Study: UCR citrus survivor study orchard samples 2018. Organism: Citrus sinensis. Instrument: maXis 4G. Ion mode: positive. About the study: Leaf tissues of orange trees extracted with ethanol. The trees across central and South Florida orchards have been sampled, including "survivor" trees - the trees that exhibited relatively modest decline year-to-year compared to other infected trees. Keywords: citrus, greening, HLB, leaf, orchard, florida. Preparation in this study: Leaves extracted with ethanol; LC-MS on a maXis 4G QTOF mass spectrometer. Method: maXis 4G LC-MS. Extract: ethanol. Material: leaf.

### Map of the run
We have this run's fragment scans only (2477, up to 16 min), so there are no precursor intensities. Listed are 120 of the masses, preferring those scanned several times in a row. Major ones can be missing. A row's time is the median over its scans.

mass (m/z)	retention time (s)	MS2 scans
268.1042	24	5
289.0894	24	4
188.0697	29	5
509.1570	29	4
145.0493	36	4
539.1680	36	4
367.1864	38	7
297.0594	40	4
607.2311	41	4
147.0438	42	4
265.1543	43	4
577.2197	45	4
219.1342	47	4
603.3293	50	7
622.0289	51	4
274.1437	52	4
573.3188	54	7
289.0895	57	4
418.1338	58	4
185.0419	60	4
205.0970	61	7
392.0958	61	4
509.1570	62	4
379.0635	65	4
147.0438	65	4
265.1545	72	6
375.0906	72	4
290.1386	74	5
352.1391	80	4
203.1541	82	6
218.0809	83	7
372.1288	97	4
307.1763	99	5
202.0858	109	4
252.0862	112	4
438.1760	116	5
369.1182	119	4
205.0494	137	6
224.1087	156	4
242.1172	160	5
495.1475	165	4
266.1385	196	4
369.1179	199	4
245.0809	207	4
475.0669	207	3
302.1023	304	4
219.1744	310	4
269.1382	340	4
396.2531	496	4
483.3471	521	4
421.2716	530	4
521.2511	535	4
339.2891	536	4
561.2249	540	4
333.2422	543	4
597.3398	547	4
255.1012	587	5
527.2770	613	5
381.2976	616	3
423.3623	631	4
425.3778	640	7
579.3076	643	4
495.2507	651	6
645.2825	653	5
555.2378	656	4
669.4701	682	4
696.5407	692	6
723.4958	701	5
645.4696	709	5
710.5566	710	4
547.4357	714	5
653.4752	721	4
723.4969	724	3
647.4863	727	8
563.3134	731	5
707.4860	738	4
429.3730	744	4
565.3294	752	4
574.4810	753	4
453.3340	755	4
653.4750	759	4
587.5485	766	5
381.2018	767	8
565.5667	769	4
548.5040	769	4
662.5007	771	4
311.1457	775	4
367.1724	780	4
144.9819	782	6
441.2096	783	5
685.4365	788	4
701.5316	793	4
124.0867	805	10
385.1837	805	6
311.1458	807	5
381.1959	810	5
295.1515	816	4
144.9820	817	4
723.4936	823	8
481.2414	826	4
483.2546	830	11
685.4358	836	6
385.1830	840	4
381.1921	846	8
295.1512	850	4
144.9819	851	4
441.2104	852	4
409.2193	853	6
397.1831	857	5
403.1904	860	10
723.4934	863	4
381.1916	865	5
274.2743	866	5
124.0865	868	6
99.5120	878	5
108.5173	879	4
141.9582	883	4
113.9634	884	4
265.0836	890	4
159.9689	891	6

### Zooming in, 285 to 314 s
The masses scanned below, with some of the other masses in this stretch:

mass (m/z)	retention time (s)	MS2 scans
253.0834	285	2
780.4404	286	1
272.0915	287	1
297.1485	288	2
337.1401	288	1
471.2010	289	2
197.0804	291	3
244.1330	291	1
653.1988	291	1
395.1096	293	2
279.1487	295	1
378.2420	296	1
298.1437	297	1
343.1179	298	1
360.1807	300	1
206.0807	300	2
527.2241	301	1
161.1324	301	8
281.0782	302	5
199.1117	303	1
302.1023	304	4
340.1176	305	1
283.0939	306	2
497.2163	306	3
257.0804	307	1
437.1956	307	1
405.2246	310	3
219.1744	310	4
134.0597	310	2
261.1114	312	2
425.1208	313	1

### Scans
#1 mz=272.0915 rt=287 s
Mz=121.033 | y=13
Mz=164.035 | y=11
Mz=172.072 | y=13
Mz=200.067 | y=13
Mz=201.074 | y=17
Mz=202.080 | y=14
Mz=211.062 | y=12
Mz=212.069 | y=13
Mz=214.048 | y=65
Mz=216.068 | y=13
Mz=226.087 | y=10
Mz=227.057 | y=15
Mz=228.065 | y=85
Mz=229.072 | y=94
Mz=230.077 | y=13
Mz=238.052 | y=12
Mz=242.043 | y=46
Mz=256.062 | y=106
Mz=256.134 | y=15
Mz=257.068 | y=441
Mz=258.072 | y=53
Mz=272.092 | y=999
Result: Tentative composition C15H14NO4+. A better scan would help confirm this. (p = 0.81).
Peaks: 272.092 = precursor; 257.068 = C14H11NO4+•; 229.072 = C13H11NO3+•; 228.065 = C13H10NO3+

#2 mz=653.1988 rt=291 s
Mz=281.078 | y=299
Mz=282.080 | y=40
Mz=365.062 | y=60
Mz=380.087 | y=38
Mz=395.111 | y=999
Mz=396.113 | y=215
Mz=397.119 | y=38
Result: Formula candidates: C30H38O14P+, score 0.35.

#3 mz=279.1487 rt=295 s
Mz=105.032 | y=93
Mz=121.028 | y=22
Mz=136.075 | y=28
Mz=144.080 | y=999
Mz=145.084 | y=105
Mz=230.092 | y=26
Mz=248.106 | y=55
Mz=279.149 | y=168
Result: Ion C18H19N2O+, likely [M+H]+ of C18H18N2O; structure open. A better scan would help confirm this. (p = 0.82).
Peaks: 279.149 = precursor; 248.106 = C17H14NO+; 144.080 = C10H10N+
Chance of each structure for C18H18N2O [M+H]+: 0.16 N-[2-(1H-indol-3-yl)ethyl]-2-phenylacetamide, O=C(Cc1ccccc1)NCCc1c[nH]c2ccccc12; 0.84 not listed

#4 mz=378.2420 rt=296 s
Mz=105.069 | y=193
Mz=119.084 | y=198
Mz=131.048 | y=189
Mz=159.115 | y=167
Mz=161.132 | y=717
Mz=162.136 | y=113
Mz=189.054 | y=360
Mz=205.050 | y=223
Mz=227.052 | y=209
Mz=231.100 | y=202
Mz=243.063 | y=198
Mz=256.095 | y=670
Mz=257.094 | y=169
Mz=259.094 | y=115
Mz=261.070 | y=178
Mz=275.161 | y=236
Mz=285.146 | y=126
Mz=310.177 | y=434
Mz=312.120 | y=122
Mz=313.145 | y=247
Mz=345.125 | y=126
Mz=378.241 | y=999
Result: Tentative composition C25H32NO2+. A better scan would help confirm this. Much of the strong signal is not assigned to this ion.

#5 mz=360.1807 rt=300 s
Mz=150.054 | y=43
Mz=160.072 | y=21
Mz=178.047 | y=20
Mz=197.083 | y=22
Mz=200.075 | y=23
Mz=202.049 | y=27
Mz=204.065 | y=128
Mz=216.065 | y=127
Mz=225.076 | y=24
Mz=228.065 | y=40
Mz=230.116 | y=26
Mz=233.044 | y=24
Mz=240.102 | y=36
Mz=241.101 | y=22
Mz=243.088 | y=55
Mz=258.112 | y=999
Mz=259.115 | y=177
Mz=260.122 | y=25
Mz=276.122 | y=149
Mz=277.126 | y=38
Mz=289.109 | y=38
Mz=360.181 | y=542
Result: Tentative composition C20H26NO5+. (p = 0.74).
Peaks: 360.181 = precursor; 276.122 = C15H18NO4+; 258.112 = C15H16NO3+; 228.065 = C13H10NO3+; 216.065 = C12H10NO3+; 204.065 = C11H10NO3+

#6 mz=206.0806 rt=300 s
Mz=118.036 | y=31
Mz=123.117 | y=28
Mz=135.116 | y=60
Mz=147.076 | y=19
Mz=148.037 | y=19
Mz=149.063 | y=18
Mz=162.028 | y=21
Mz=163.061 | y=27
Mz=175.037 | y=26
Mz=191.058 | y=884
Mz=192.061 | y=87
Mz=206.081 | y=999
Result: Tentative composition C11H12NO3+. A better scan would help confirm this. (p = 0.83).
Peaks: 206.081 = precursor; 191.058 = C10H9NO3+•

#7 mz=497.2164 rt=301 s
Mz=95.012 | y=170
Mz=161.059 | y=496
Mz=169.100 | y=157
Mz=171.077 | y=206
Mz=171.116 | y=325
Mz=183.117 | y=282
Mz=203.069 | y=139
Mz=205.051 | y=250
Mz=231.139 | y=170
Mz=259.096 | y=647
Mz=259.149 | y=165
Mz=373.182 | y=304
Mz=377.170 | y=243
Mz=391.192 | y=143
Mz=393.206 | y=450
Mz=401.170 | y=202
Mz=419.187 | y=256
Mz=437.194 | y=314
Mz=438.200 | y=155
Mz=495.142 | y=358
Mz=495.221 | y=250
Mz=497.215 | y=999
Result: Tentative composition C28H33O8+. (p = 0.83).
Peaks: 497.215 = precursor; 437.194 = C26H29O6+; 393.206 = C25H29O4+; 259.149 = C20H19+; 259.096 = C15H15O4+; 183.117 = C14H15+; 171.116 = C13H15+; 161.059 = C10H9O2+; 95.012 = C5H3O2+
Chance of each structure for C28H32O8 [M+H]+: 0.09 11-oxogedunin, CC(=O)OC1CC2C(C)(C)C(=O)C=CC2(C)C2C(=O)CC3(C)C(c4ccoc4)OC(=O)C4OC43C12C; 0.07 CC(=O)OC1CC2C(CC=CC(=O)OC2(C)C)C2=CCC3(C)C(c4ccoc4)OC(=O)C4OC43C21C; 0.84 not listed

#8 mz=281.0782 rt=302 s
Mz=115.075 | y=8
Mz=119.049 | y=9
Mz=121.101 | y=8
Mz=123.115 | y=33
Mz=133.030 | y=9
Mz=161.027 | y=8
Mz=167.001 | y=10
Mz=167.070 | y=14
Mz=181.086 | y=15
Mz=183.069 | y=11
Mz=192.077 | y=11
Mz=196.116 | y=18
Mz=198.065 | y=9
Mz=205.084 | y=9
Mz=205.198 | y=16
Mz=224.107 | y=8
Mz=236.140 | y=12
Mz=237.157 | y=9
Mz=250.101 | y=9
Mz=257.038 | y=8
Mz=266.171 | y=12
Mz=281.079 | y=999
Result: Tentative composition C15H14NaO4+. A better scan would help confirm this.

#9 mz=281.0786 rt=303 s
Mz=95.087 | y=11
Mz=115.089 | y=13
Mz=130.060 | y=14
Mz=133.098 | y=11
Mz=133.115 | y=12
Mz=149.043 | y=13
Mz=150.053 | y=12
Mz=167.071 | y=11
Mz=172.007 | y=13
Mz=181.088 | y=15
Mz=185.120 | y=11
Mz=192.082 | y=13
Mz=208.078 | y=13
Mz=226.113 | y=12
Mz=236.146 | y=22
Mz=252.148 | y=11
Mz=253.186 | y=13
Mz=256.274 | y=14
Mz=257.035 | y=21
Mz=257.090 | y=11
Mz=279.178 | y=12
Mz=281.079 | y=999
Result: Tentative composition C15H14NaO4+. A better scan would help confirm this.

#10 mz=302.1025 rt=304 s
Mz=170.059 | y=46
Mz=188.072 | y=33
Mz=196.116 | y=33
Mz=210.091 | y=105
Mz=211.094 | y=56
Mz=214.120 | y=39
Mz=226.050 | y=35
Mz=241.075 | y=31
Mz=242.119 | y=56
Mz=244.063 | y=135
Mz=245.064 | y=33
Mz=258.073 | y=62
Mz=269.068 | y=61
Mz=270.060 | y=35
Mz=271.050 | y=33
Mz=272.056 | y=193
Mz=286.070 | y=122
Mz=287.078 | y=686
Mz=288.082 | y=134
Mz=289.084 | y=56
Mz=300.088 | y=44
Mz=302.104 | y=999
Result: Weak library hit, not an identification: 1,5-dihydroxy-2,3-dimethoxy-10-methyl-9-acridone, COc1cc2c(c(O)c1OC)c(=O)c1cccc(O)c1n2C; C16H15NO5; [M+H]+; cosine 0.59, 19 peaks. Formula candidates: C16H16NO5+, score 0.69. Top candidate: [M+H]+ of C16H15NO5. Under C16H16NO5+: fragment formulas: 286.070 C15H12NO5+, 272.056 C14H10NO5+, 226.050 C13H8NO3+, 210.091 C14H12NO+, 170.059 C11H8NO+.

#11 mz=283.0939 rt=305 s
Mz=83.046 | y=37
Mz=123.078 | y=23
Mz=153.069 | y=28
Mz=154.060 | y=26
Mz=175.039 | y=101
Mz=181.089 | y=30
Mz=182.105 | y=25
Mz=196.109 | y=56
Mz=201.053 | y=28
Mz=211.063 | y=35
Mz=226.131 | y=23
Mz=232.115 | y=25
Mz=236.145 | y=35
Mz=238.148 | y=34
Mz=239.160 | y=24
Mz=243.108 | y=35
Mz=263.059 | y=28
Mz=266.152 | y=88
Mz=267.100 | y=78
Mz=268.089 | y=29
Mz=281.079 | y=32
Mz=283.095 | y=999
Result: Tentative composition C15H16NaO4+.

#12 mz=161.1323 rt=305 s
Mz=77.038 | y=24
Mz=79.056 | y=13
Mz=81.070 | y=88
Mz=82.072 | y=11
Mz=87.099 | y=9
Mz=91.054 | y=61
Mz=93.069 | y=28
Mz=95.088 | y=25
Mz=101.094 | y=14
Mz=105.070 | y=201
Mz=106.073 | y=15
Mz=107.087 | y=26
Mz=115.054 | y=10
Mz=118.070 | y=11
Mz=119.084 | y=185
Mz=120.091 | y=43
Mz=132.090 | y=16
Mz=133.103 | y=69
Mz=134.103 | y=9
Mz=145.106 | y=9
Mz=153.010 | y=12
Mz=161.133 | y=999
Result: Composition C12H17+; not identified further. A better scan would help confirm this. (p = 0.98).
Peaks: 161.133 = precursor; 119.084 = C9H11+; 105.070 = C8H9+; 93.069 = C7H9+; 91.054 = C7H7+; 81.070 = C6H9+; 77.038 = C6H5+
Chance of each structure for C12H18O [M+H-H2O]+: 0.12 1-ethenyl-2-methyl-5-prop-1-en-2-ylcyclohex-2-en-1-ol, C=CC1(O)CC(C(=C)C)CC=C1C; 0.06 CC1(C)C2CC=C(C3(O)CC3)C1C2; 0.03 3-(6,6-dimethyl-2-bicyclo[3.1.1]hept-2-enyl)prop-2-en-1-ol, CC1(C)C2CC=C(C=CCO)C1C2; 0.03 4,7-dimethyl-2,3,4,4a,5,6-hexahydronaphthalen-2-ol, CC1=CC2=CC(O)CC(C)C2CC1; 0.76 not listed

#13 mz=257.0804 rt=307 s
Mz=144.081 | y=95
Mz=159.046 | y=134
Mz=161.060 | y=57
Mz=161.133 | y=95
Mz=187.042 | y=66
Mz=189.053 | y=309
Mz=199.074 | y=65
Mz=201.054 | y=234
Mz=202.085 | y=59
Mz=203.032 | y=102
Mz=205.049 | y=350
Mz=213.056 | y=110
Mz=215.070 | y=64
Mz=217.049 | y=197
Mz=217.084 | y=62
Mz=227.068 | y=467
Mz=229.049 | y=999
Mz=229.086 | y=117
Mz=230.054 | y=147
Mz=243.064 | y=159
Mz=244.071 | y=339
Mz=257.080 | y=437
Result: Composition C15H13O4+; not identified further. (p = 1.00). Likely class: Coumarins and derivatives.
Peaks: 257.080 = precursor; 243.064 = C14H11O4+; 229.086 = C14H13O3+; 229.049 = C13H9O4+; 217.049 = C12H9O4+; 215.070 = C13H11O3+; 205.049 = C11H9O4+; 201.054 = C12H9O3+; 189.053 = C11H9O3+; 161.060 = C10H9O2+

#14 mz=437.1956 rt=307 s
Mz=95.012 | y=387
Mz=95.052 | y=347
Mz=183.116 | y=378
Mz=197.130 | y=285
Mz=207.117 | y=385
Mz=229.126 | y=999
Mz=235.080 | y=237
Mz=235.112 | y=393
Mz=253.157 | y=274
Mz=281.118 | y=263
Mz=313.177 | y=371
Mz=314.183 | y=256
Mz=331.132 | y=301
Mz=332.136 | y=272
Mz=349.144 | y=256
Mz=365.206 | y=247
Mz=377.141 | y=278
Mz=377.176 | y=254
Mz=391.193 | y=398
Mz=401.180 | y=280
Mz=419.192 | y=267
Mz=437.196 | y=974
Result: Tentative composition C26H29O6+.

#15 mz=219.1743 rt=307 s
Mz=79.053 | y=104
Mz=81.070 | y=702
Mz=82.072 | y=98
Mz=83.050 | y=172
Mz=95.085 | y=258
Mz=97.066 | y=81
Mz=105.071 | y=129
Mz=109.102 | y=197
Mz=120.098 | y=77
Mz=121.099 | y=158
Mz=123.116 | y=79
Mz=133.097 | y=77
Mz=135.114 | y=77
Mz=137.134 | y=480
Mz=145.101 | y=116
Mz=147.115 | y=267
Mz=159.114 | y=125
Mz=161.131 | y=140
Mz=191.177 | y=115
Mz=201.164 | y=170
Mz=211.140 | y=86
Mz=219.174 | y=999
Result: Composition C15H23O+; not identified further.

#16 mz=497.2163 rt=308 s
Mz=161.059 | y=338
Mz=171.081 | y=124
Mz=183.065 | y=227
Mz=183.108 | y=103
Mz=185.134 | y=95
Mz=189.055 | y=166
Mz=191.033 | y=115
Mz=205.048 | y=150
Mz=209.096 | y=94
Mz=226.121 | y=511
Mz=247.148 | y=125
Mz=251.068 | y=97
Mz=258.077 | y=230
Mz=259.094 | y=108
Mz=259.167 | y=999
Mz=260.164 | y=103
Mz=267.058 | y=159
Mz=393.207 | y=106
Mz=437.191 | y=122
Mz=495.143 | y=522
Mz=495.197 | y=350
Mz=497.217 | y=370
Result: Tentative composition C28H33O8+.

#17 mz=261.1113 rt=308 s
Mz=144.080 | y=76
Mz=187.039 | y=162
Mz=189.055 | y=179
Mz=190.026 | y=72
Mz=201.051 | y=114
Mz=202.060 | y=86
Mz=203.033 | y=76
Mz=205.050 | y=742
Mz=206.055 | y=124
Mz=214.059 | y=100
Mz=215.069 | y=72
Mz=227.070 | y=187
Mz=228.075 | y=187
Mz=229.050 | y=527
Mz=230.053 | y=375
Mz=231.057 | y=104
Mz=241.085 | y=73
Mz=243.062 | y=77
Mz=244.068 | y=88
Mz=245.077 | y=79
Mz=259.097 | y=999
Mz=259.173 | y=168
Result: Composition C15H17O4+; not identified further. A better scan would help confirm this.

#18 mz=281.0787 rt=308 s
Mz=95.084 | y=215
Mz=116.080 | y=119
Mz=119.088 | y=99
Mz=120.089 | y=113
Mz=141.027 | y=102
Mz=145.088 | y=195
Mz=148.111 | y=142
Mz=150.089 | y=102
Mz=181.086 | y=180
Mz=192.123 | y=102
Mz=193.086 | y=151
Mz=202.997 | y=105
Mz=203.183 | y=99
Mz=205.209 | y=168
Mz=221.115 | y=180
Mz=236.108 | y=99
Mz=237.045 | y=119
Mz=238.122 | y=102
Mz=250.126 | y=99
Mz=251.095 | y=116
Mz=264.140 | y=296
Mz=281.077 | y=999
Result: Tentative composition C15H14NaO4+. A better scan would help confirm this.

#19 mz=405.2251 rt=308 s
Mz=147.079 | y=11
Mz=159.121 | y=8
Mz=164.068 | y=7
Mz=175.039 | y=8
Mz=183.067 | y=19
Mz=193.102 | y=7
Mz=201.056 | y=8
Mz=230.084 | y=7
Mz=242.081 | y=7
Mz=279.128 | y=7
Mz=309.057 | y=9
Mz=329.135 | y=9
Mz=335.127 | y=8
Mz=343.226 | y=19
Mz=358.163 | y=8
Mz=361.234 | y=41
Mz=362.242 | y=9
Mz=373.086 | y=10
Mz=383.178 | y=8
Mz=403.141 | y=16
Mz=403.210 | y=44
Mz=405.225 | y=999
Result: Tentative composition C21H34NaO6+.

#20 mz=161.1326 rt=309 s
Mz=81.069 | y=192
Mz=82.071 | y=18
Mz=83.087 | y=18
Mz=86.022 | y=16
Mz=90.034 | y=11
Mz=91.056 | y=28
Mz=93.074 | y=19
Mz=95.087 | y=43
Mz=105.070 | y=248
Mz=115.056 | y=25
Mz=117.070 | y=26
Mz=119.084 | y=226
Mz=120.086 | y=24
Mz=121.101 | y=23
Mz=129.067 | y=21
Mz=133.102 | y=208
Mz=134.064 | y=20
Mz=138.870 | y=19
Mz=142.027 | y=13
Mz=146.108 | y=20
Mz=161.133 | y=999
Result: Composition C12H17+; not identified further. A better scan would help confirm this. (p = 0.98).
Peaks: 161.133 = precursor; 133.102 = C10H13+; 121.101 = C9H13+; 119.084 = C9H11+; 117.070 = C9H9+; 105.070 = C8H9+; 81.069 = C6H9+

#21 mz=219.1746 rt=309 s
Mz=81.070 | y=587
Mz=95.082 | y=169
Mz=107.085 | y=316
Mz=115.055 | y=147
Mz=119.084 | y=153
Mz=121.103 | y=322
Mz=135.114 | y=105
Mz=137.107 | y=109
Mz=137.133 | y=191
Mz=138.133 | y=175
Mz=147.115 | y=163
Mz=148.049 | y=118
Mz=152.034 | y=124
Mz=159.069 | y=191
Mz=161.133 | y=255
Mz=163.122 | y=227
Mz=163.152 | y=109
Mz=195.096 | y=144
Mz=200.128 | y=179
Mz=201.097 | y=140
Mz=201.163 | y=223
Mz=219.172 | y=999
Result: Composition C15H23O+; not identified further.

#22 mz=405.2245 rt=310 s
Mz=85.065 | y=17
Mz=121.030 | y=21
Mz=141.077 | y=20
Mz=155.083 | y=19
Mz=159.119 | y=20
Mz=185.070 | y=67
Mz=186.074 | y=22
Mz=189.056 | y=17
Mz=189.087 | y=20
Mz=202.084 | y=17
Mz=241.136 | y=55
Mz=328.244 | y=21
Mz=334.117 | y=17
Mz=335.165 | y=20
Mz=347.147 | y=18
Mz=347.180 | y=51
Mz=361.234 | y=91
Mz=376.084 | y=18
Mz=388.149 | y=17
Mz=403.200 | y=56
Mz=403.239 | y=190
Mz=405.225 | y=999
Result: Tentative composition C21H34NaO6+.

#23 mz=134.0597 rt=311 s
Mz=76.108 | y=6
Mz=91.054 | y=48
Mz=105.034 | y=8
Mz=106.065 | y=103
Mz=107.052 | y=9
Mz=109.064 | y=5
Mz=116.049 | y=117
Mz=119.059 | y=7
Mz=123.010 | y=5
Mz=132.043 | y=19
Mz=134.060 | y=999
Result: Composition C8H8NO+; not identified further. (p = 1.00).
Peaks: 134.060 = precursor; 116.049 = C8H6N+; 106.065 = C7H8N+; 91.054 = C7H7+

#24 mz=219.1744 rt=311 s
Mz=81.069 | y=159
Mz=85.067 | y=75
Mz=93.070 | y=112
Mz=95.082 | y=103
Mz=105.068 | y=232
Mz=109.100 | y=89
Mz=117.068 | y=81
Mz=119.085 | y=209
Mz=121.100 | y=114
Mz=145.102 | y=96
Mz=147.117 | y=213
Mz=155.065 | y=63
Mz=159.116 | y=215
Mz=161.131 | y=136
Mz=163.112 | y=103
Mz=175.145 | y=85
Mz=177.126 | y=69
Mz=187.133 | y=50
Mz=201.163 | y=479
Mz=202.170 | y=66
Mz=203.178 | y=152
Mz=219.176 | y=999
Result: Losses from the precursor: H2O to 201.163, C4H8 to 163.112. Small ions: 159.116 C12H15+, 147.117 C11H15+, 119.085 C9H11+, 81.069 C6H9+.

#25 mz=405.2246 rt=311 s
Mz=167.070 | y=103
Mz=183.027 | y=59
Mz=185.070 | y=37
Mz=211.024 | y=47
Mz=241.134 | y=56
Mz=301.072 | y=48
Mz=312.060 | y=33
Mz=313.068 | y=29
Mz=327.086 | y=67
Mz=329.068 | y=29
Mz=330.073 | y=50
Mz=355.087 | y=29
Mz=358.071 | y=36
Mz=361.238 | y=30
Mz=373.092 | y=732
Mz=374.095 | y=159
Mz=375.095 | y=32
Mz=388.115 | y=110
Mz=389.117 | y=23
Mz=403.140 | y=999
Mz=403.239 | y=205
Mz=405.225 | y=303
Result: Tentative composition C21H34NaO6+. A better scan would help confirm this. Much of the strong signal is not assigned to this ion.

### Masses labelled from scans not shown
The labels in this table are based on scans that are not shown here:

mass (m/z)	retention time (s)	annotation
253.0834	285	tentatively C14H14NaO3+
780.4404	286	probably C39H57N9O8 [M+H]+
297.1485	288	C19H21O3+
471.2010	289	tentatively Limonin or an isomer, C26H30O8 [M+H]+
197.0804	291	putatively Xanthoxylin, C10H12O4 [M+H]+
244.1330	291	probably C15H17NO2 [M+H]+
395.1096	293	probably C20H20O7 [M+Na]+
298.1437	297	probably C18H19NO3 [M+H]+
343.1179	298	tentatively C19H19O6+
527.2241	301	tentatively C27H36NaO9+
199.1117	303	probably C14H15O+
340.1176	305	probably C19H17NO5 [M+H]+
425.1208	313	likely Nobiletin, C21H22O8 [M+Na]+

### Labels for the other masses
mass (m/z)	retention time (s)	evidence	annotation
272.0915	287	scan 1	tentatively C15H14NO4+
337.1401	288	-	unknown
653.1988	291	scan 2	unknown
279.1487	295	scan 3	probably C18H18N2O [M+H]+
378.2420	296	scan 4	tentatively C25H32NO2+ (the spectrum may be mixed)
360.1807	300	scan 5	tentatively C20H26NO5+
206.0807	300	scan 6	tentatively C11H12NO3+
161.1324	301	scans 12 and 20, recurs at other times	probably C12H17+ (perhaps background, or a peak's tail)
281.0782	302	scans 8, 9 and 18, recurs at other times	tentatively C15H14NaO4+ (perhaps background, or a peak's tail)
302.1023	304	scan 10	unknown
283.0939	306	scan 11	tentatively C15H16NaO4+
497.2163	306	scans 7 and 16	tentatively C28H33O8+
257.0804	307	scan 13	C15H13O4+
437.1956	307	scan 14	tentatively C26H29O6+
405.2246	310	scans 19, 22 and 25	tentatively C21H34NaO6+
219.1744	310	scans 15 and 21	probably C15H23O+
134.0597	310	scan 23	C8H8NO+
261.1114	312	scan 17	probably C15H17O4+